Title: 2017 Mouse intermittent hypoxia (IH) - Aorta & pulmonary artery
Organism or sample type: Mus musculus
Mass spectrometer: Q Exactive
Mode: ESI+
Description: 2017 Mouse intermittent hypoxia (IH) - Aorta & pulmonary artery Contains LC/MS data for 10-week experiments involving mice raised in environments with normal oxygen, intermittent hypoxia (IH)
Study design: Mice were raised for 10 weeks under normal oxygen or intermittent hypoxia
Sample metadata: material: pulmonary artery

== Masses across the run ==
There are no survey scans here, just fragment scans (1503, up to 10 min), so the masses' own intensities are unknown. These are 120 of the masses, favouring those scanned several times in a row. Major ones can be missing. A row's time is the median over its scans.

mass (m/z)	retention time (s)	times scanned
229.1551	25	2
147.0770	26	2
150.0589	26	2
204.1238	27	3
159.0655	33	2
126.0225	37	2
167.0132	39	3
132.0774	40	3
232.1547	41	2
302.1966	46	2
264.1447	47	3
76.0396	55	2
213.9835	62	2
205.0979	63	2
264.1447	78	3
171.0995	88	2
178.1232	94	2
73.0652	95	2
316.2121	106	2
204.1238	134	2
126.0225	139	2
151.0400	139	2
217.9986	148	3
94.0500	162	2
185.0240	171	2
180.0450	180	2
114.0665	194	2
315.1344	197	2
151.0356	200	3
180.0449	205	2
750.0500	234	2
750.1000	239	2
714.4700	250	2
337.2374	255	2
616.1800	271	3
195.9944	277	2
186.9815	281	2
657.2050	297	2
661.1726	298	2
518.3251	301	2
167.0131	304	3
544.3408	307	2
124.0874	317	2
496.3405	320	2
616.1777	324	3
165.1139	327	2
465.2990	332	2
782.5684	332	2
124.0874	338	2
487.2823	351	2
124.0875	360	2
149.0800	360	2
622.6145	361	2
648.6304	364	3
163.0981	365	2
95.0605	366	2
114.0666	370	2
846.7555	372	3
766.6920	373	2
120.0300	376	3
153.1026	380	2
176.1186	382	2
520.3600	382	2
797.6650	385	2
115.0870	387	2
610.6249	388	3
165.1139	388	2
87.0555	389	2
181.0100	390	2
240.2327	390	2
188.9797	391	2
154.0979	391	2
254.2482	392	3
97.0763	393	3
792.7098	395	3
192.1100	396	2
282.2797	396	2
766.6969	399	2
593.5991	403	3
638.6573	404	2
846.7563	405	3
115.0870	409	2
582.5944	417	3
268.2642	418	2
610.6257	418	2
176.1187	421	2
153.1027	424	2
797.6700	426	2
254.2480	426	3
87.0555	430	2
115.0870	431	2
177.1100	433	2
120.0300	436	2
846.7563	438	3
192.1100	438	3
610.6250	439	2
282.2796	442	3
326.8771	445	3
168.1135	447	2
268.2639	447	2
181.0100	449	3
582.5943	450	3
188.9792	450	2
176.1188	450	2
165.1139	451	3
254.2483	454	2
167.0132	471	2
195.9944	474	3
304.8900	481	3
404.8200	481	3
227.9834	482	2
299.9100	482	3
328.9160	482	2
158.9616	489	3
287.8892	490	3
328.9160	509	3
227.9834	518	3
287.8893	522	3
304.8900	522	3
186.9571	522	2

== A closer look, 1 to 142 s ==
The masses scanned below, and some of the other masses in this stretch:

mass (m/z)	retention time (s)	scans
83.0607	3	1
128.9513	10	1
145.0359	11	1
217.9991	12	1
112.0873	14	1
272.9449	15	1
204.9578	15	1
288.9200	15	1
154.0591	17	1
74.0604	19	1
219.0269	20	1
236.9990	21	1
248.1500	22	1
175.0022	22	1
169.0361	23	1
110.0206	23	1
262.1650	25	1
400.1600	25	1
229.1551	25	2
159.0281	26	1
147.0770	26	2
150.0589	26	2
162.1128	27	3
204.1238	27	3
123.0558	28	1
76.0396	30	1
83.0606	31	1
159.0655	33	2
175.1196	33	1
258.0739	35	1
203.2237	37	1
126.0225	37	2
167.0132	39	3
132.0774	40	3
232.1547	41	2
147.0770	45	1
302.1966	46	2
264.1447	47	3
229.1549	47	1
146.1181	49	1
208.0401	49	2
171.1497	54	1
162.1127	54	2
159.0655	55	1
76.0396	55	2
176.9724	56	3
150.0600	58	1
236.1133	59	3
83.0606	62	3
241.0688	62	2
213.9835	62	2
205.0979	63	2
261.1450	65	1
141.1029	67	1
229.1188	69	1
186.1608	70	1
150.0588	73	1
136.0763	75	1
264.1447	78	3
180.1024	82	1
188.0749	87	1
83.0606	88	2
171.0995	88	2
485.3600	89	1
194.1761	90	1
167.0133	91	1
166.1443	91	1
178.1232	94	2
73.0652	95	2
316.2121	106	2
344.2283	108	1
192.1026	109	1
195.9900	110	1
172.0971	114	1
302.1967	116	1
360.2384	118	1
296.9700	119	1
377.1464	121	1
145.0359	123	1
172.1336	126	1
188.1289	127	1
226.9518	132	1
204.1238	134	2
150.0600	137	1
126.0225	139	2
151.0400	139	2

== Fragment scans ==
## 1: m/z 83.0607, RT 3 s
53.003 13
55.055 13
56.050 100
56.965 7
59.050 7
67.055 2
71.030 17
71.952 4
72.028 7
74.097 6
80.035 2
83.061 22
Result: C4H7N2+; most likely C4H6N2 as [M+H]+. No structure assigned.
Structure candidates for C4H6N2 [M+H]+, most likely first: Fomepizole, Cc1cn[nH]c1, p=0.35 | 4-methylimidazole, Cc1cnc[nH]1, p=0.06 | something else, p=0.59
Assigned peaks: 83.061 precursor | 56.050 C3H6N+ (HCN lost)

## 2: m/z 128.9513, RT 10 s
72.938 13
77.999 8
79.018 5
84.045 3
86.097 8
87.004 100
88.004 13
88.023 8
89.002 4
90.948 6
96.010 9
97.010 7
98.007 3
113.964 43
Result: Reads as iron adduct ion (FeC2H3NO2+).

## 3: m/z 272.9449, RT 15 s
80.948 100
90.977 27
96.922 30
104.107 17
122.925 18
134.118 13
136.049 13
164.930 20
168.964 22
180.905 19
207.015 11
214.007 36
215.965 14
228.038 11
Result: No formula scored well. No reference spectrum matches.

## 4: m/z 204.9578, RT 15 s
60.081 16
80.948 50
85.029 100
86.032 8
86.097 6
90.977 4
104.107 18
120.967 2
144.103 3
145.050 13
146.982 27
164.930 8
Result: No formula scored well. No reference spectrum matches.

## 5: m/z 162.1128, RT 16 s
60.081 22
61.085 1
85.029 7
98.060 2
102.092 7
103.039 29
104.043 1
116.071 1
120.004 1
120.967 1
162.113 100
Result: Composition C7H16NO3+; not identified further.
Assigned peaks: 162.113 precursor | 103.039 C4H7O3+ (C3H9N lost) | 102.092 C5H12NO+ (C2H4O2 lost) | 98.060 C5H8NO+ | 85.029 C4H5O2+ | 60.081 C3H10N+

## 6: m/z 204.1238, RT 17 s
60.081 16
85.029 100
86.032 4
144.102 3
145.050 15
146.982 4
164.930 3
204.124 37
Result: C9H18NO4, seen as [M]+. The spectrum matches Acetylcarnitine, CC(=O)OC(CC(=O)O)C[N+](C)(C)C (MSI level 2).
Assigned peaks: 204.124 precursor | 145.050 C6H9O4+ (piece *CC(CC(=O)O)OC(C)=O) | 144.102 C7H14NO2+ (C2H4O2 lost) | 85.029 C4H5O2+ acylcarnitine marker | 60.081 C3H10N+ protonated trimethylamine

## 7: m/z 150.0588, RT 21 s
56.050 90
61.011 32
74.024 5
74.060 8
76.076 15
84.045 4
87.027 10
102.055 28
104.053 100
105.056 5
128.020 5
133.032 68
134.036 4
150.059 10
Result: Putatively Methionine (C5H11NO2S, [M+H]+): C(CC(N)C(=O)O)SC.
Assigned peaks: 150.059 precursor | 133.032 C5H9O2S+ (NH3 lost) | 104.053 C4H10NS+ (CH2O2 lost) | 102.055 C4H8NO2+ (CH4S lost) | 87.027 C4H7S+ (CH5NO2 lost) | 84.045 C4H6NO+ | 74.060 C3H8NO+ (C2H4OS lost) | 74.024 C2H4NO2+ (C3H8S lost) | 61.011 C2H5S+ (C3H7NO2 lost) | 56.050 C3H6N+ (C2H6O2S lost)

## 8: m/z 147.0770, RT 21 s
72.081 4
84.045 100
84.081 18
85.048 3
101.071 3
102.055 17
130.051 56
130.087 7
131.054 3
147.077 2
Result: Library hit: Glutamine; C5H10N2O3; [M+H]+; N=C(O)CCC(N)C(=O)O.
Assigned peaks: 147.077 precursor | 130.051 C5H8NO3+ (NH3 lost) | 102.055 C4H8NO2+ (CH3NO lost) | 101.071 C4H9N2O+ (CH2O2 lost) | 84.045 C4H6NO+ (CH5NO2 lost)

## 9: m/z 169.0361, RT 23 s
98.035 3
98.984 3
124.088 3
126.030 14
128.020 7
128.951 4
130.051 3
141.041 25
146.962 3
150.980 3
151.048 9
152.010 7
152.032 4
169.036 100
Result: [M+H]+ of C5H4N4O3, probably Uric acid, O=c1[nH]c(=O)c2[nH]c(O)nc2[nH]1. Class: Imidazopyrimidines.
Structure candidates for C5H4N4O3 [M+H]+, most likely first: Uric acid, O=c1[nH]c(=O)c2[nH]c(O)nc2[nH]1, p=0.75 | 2,4-dihydro-1H-pyrazolo[4,3-d]pyrimidine-3,5,7-trione, O=c1[nH]c(=O)c2[nH][nH]c(=O)c2[nH]1, p=0.05 | something else, p=0.20
Assigned peaks: 169.036 precursor | 141.041 C4H5N4O2+ (CO lost) | 126.030 C4H4N3O2+ (HNCO lost) | 98.035 C3H4N3O+ (C2HNO2 lost)

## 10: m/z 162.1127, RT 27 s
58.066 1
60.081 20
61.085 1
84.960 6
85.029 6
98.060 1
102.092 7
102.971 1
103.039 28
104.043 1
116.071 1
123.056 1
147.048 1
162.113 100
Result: Composition C7H16NO3+; not identified further. Class: Organonitrogen compounds.
Assigned peaks: 162.113 precursor | 103.039 C4H7O3+ (C3H9N lost) | 102.092 C5H12NO+ (C2H4O2 lost) | 85.029 C4H5O2+ | 60.081 C3H10N+

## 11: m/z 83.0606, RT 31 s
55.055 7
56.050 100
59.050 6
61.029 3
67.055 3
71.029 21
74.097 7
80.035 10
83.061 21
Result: C4H7N2+; most likely C4H6N2 as [M+H]+. No structure assigned.
Structure candidates for C4H6N2 [M+H]+, most likely first: Fomepizole, Cc1cn[nH]c1, p=0.35 | 4-methylimidazole, Cc1cnc[nH]1, p=0.06 | something else, p=0.59
Assigned peaks: 83.061 precursor | 56.050 C3H6N+ (HCN lost)

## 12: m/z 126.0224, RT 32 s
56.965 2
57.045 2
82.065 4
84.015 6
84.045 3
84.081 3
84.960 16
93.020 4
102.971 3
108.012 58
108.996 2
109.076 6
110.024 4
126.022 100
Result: Best structure, with high confidence: Taurine, NCCS(=O)(=O)O (C2H7NO3S, [M+H]+). Class: Organic sulfonic acids and derivatives.
Structure candidates for C2H7NO3S [M+H]+, most likely first: Taurine, NCCS(=O)(=O)O, p=0.93 | something else, p=0.07
Assigned peaks: 126.022 precursor | 108.996 C2H5O3S+ (NH3 lost) | 108.012 C2H6NO2S+ (H2O lost)

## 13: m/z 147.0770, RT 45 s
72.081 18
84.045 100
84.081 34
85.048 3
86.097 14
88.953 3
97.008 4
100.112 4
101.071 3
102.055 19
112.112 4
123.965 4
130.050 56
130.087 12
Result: Best structure, with high confidence: Glutamine, NC(=O)CCC(N)C(=O)O (C5H10N2O3, [M+H]+). Class: Carboxylic acids and derivatives.
Structure candidates for C5H10N2O3 [M+H]+, most likely first: Glutamine, NC(=O)CCC(N)C(=O)O, p=0.94 | something else, p=0.06
Assigned peaks: 130.050 C5H8NO3+ (NH3 lost) | 102.055 C4H8NO2+ (CH3NO lost) | 84.045 C4H6NO+ (CH5NO2 lost) | 72.081 C4H10N+ (CHNO3 lost)

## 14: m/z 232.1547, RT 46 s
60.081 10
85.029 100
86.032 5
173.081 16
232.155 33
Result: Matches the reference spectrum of CAR 4:0: C11H21NO4, ion [M+H]+.
Assigned peaks: 232.155 precursor | 173.081 C8H13O4+ (C3H9N lost) | 85.029 C4H5O2+ | 60.081 C3H10N+

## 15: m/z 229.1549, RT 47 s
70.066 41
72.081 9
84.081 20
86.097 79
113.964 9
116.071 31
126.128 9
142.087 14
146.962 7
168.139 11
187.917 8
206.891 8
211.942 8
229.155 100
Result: C11H21N2O3+; most likely C11H20N2O3 as [M+H]+. No structure assigned. Class: Carboxylic acids and derivatives.
Structure candidates for C11H20N2O3 [M+H]+, most likely first: Leucylproline, CC(C)CC(N)C(=O)N1CCCC1C(=O)O, p=0.16 | something else, p=0.84
Assigned peaks: 229.155 precursor | 168.139 C10H18NO+ (CH3NO2 lost) | 142.087 C7H12NO2+ (C4H9NO lost) | 126.128 C8H16N+ | 116.071 C5H10NO2+ | 86.097 C5H12N+ | 84.081 C5H10N+ | 72.081 C4H10N+ | 70.066 C4H8N+

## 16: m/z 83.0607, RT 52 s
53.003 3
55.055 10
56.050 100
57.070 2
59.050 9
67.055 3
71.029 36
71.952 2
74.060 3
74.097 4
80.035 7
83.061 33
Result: C4H7N2+; most likely C4H6N2 as [M+H]+. No structure assigned.
Structure candidates for C4H6N2 [M+H]+, most likely first: Fomepizole, Cc1cn[nH]c1, p=0.35 | 4-methylimidazole, Cc1cnc[nH]1, p=0.06 | something else, p=0.59
Assigned peaks: 83.061 precursor | 56.050 C3H6N+ (HCN lost)

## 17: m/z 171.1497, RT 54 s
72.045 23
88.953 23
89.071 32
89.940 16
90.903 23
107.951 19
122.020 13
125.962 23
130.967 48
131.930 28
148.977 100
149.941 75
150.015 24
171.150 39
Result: Best ion formula, uncertain: C9H19N2O+. Much of the strong signal is not assigned to this ion.

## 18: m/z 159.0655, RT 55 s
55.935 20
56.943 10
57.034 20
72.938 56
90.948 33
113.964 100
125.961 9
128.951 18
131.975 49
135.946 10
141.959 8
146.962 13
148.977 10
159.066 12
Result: Best ion formula, uncertain: C7H11O4+. May be an in-source fragment. Much of the strong signal is not assigned to this ion.

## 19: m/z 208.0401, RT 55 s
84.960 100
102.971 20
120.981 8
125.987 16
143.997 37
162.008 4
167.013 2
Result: Reads as calcium adduct ion (CaC7H10N3O2+).

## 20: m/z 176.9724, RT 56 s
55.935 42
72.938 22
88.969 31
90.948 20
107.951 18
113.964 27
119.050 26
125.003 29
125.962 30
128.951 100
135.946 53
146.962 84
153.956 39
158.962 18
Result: Reads as inorganic or metal-containing ion.

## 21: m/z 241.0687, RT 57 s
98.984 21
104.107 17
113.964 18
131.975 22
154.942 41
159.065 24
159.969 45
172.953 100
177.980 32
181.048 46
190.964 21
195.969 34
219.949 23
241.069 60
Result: Composition C9H14NaO6+; not identified further. Much of the strong signal is not assigned to this ion.

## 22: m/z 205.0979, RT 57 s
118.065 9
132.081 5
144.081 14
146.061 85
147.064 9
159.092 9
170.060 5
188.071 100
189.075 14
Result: [M+H]+, C11H12N2O2, c1[nH]c2ccccc2c1CC(N)C(=O)O, Tryptophan [level 2] Ambiguous: O=C(O)CNCc1c[nH]c2ccccc12 fits too.
Assigned peaks: 188.071 C11H10NO2+ (NH3 lost) | 170.060 C11H8NO+ (H2O + NH3 lost) | 159.092 C10H11N2+ (CH2O2 lost) | 146.061 C9H8NO+ (C2H5NO lost) | 144.081 C10H10N+ (CH3NO2 lost) | 132.081 C9H10N+ (C2H3NO2 lost) | 118.065 C8H8N+ (C3H5NO2 lost)

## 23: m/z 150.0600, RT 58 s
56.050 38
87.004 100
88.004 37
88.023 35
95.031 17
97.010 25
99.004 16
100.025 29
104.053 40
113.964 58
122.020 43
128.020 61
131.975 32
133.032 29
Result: Precursor loses NH3 to 133.032. Low-mass fragments fit 56.050 C3H6N+. No formula scored well. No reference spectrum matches.

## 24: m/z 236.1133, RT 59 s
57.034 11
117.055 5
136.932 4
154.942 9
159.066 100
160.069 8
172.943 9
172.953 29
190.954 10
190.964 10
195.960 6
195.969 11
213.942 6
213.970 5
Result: [M+NH4]+ of C9H14O6, probably triacetin, CC(=O)OCC(COC(C)=O)OC(C)=O.
Structure candidates for C9H14O6 [M+NH4]+, most likely first: triacetin, CC(=O)OCC(COC(C)=O)OC(C)=O, p=0.72 | 1,1-diacetyloxypropan-2-yl acetate, CC(=O)OC(C)C(OC(C)=O)OC(C)=O, p=0.05 | (5-acetyloxy-1,4-dioxan-2-yl)methyl acetate, CC(=O)OCC1COC(OC(C)=O)CO1, p=0.03 | 3,3-diacetyloxypropyl acetate, CC(=O)OCCC(OC(C)=O)OC(C)=O, p=0.03 | something else, p=0.17
Assigned peaks: 159.066 C7H11O4+ (C2H7NO2 lost) | 117.055 C5H9O3+ | 57.034 C3H5O+

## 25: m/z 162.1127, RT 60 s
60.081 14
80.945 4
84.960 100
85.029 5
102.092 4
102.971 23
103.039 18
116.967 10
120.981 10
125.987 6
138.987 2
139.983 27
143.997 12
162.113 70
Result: Composition C7H16NO3+; not identified further. Much of the strong signal is not assigned to this ion.

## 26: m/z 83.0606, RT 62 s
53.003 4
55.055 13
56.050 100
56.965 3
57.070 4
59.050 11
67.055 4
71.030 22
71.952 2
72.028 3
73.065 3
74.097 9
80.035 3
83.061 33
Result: C4H7N2+; most likely C4H6N2 as [M+H]+. No structure assigned.
Structure candidates for C4H6N2 [M+H]+, most likely first: Fomepizole, Cc1cn[nH]c1, p=0.35 | 4-methylimidazole, Cc1cnc[nH]1, p=0.06 | something else, p=0.59
Assigned peaks: 83.061 precursor | 56.050 C3H6N+ (HCN lost)

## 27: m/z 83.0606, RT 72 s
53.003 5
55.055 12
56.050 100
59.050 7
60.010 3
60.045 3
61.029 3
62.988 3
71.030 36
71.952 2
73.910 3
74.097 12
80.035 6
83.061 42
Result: C4H7N2+; most likely C4H6N2 as [M+H]+. No structure assigned.
Structure candidates for C4H6N2 [M+H]+, most likely first: Fomepizole, Cc1cn[nH]c1, p=0.34 | 4-methylimidazole, Cc1cnc[nH]1, p=0.06 | something else, p=0.60
Assigned peaks: 83.061 precursor | 56.050 C3H6N+ (HCN lost)

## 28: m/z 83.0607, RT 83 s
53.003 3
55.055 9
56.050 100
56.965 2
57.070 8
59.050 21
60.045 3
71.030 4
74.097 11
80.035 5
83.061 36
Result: C4H7N2+; most likely C4H6N2 as [M+H]+. No structure assigned.
Structure candidates for C4H6N2 [M+H]+, most likely first: Fomepizole, Cc1cn[nH]c1, p=0.34 | 4-methylimidazole, Cc1cnc[nH]1, p=0.06 | something else, p=0.60
Assigned peaks: 83.061 precursor | 56.050 C3H6N+ (HCN lost)

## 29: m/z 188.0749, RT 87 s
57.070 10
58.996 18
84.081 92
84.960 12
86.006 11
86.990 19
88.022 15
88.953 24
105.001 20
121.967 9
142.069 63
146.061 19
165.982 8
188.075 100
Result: C8H14NO2S+; most likely C8H13NO2S as [M+H]+. No structure assigned.
Structure candidates for C8H13NO2S [M+H]+, most likely first: CCCCC1=NC(C(=O)O)CS1 (in silico), p=0.14 | CC(C)CC1=NC(C(=O)O)CS1, p=0.12 | 2-butan-2-yl-4,5-dihydro-1,3-thiazole-4-carboxylic acid, CCC(C)C1=NC(C(=O)O)CS1, p=0.09 | something else, p=0.65
Assigned peaks: 188.075 precursor | 142.069 C7H12NS+ (CH2O2 lost) | 105.001 C3H5O2S+ (C5H9N lost) | 88.022 C3H6NS+ | 86.990 C3H3OS+ | 86.006 C3H4NS+ | 84.081 C5H10N+ | 58.996 C2H3S+ | 57.070 C4H9+

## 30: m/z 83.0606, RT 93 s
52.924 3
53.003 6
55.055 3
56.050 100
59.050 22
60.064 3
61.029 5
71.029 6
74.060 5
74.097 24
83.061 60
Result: C4H7N2+; most likely C4H6N2 as [M+H]+. No structure assigned.
Structure candidates for C4H6N2 [M+H]+, most likely first: Fomepizole, Cc1cn[nH]c1, p=0.34 | 4-methylimidazole, Cc1cnc[nH]1, p=0.06 | something else, p=0.60
Assigned peaks: 83.061 precursor | 56.050 C3H6N+ (HCN lost)

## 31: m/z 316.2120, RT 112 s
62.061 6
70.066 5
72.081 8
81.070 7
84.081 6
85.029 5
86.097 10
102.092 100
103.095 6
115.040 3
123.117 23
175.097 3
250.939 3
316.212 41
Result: C16H30NO5+; most likely C16H29NO5 as [M+H]+. No structure assigned. Class: Fatty Acyls.
Structure candidates for C16H29NO5 [M+H]+, most likely first: COC(=O)CCC(=O)OCCN1C(C)(C)CC(O)CC1(C)C, p=0.10 | CC1(C)CC(OC(=O)CCCC(=O)O)CC(C)(C)N1CCO (in silico), p=0.04 | COC(=O)CCC(=O)OC1CC(C)(C)N(CCO)C(C)(C)C1 (in silico), p=0.04 | something else, p=0.82
Assigned peaks: 316.212 precursor | 123.117 C9H15+ | 102.092 C5H12NO+ | 86.097 C5H12N+ | 85.029 C4H5O2+ | 84.081 C5H10N+ | 81.070 C6H9+ | 72.081 C4H10N+ | 70.066 C4H8N+ | 62.061 C2H8NO+

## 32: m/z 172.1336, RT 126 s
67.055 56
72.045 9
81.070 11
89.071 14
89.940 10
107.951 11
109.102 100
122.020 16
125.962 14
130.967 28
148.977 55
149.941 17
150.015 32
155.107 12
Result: Best ion formula, uncertain: C9H18NO2+. This spectrum alone may not be enough to confirm it.

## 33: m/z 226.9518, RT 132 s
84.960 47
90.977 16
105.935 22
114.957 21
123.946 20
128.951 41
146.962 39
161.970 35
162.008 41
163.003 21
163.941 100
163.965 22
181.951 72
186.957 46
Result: Reads as salt cluster ion.

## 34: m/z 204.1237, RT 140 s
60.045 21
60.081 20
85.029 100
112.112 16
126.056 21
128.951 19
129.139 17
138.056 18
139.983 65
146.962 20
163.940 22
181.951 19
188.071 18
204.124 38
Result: Composition C9H18NO4+; not identified further.
Assigned peaks: 204.124 precursor | 138.056 C7H8NO2+ | 126.056 C6H8NO2+ | 112.112 C7H14N+ (C2H4O4 lost) | 85.029 C4H5O2+ | 60.081 C3H10N+ | 60.045 C2H6NO+

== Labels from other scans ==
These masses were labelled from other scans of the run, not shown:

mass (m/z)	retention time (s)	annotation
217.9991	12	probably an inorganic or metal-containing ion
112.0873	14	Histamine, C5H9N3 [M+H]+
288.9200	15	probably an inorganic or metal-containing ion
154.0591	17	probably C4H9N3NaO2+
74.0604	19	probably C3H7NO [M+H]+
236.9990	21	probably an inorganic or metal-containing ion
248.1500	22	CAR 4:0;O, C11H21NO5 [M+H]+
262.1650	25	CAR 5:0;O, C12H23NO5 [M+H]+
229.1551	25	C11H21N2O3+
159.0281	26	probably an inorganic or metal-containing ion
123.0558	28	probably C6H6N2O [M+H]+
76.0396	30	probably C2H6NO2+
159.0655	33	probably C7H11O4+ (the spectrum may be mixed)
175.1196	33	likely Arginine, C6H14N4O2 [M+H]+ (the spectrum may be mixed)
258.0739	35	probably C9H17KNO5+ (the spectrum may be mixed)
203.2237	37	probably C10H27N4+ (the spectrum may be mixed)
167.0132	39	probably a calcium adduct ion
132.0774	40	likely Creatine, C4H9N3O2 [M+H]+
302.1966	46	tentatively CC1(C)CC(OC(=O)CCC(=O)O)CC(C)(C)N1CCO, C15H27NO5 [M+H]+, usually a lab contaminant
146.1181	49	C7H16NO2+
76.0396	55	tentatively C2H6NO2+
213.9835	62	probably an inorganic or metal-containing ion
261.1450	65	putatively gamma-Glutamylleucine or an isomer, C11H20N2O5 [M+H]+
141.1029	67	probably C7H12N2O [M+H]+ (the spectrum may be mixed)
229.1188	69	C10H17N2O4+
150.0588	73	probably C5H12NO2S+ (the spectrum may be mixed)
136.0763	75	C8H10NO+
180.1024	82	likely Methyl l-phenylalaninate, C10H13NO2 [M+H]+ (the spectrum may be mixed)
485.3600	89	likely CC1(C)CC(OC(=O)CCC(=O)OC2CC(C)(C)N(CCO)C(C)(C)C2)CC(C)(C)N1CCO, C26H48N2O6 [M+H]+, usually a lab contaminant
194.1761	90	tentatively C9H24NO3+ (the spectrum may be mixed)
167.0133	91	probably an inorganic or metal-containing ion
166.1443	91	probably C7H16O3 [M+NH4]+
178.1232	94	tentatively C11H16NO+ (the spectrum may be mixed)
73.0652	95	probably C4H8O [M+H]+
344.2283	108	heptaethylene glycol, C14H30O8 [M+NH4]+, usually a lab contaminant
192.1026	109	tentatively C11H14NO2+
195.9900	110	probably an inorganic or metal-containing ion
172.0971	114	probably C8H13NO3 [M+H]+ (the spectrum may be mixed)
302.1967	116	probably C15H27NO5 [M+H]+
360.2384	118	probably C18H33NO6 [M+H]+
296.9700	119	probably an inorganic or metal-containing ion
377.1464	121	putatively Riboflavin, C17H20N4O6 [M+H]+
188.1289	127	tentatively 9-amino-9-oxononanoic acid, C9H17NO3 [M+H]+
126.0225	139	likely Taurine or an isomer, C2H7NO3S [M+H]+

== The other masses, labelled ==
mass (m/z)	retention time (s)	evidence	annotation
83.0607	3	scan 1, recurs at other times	probably C4H6N2 [M+H]+ (perhaps background, or a peak's tail)
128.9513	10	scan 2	probably an iron adduct ion
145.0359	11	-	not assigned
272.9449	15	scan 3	not assigned
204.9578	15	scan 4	not assigned
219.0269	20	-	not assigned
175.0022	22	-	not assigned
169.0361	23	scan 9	likely Uric acid, C5H4N4O3 [M+H]+
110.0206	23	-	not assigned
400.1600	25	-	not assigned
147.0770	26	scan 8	putatively Glutamine, C5H10N2O3 [M+H]+
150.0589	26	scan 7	putatively Methionine, C5H11NO2S [M+H]+
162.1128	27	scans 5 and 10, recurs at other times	C7H16NO3+ (perhaps background, or a peak's tail)
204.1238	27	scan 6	putatively Acetylcarnitine, C9H18NO4 [M]+
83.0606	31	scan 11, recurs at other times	probably C4H6N2 [M+H]+ (perhaps background, or a peak's tail)
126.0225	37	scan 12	Taurine, C2H7NO3S [M+H]+
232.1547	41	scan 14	putatively CAR 4:0, C11H21NO4 [M+H]+
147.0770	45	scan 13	Glutamine, C5H10N2O3 [M+H]+
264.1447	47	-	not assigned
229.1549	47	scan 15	probably C11H20N2O3 [M+H]+
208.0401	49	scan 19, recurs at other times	probably a calcium adduct ion (perhaps background, or a peak's tail)
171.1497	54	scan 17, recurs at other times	tentatively C9H19N2O+ (the spectrum may be mixed) (perhaps background, or a peak's tail)
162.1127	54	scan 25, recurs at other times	probably C7H16NO3+ (the spectrum may be mixed) (perhaps background, or a peak's tail)
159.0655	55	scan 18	tentatively C7H11O4+ (the spectrum may be mixed)
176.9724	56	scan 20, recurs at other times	probably an inorganic or metal-containing ion (perhaps background, or a peak's tail)
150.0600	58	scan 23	not assigned
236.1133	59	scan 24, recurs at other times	likely triacetin, C9H14O6 [M+NH4]+ (perhaps background, or a peak's tail)
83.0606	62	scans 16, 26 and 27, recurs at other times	probably C4H6N2 [M+H]+ (perhaps background, or a peak's tail)
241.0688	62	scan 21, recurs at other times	probably C9H14NaO6+ (the spectrum may be mixed) (perhaps background, or a peak's tail)
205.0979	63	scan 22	putatively Tryptophan or an isomer, C11H12N2O2 [M+H]+
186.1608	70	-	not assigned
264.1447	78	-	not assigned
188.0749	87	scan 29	probably C8H13NO2S [M+H]+
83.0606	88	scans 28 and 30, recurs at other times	probably C4H6N2 [M+H]+ (perhaps background, or a peak's tail)
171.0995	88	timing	probably [M+Na]+ of the molecule that gives 166.1443 (C7H16O3)
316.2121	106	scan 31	probably C16H29NO5 [M+H]+
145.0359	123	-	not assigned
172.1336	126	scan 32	tentatively C9H18NO2+
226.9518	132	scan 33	probably a salt cluster ion
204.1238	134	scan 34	C9H18NO4+
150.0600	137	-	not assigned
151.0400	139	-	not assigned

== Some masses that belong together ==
- At 91 s, 2 masses probably come from one molecule, C7H16O3: 166.1443 [M+NH4]+ and 171.0995 [M+Na]+.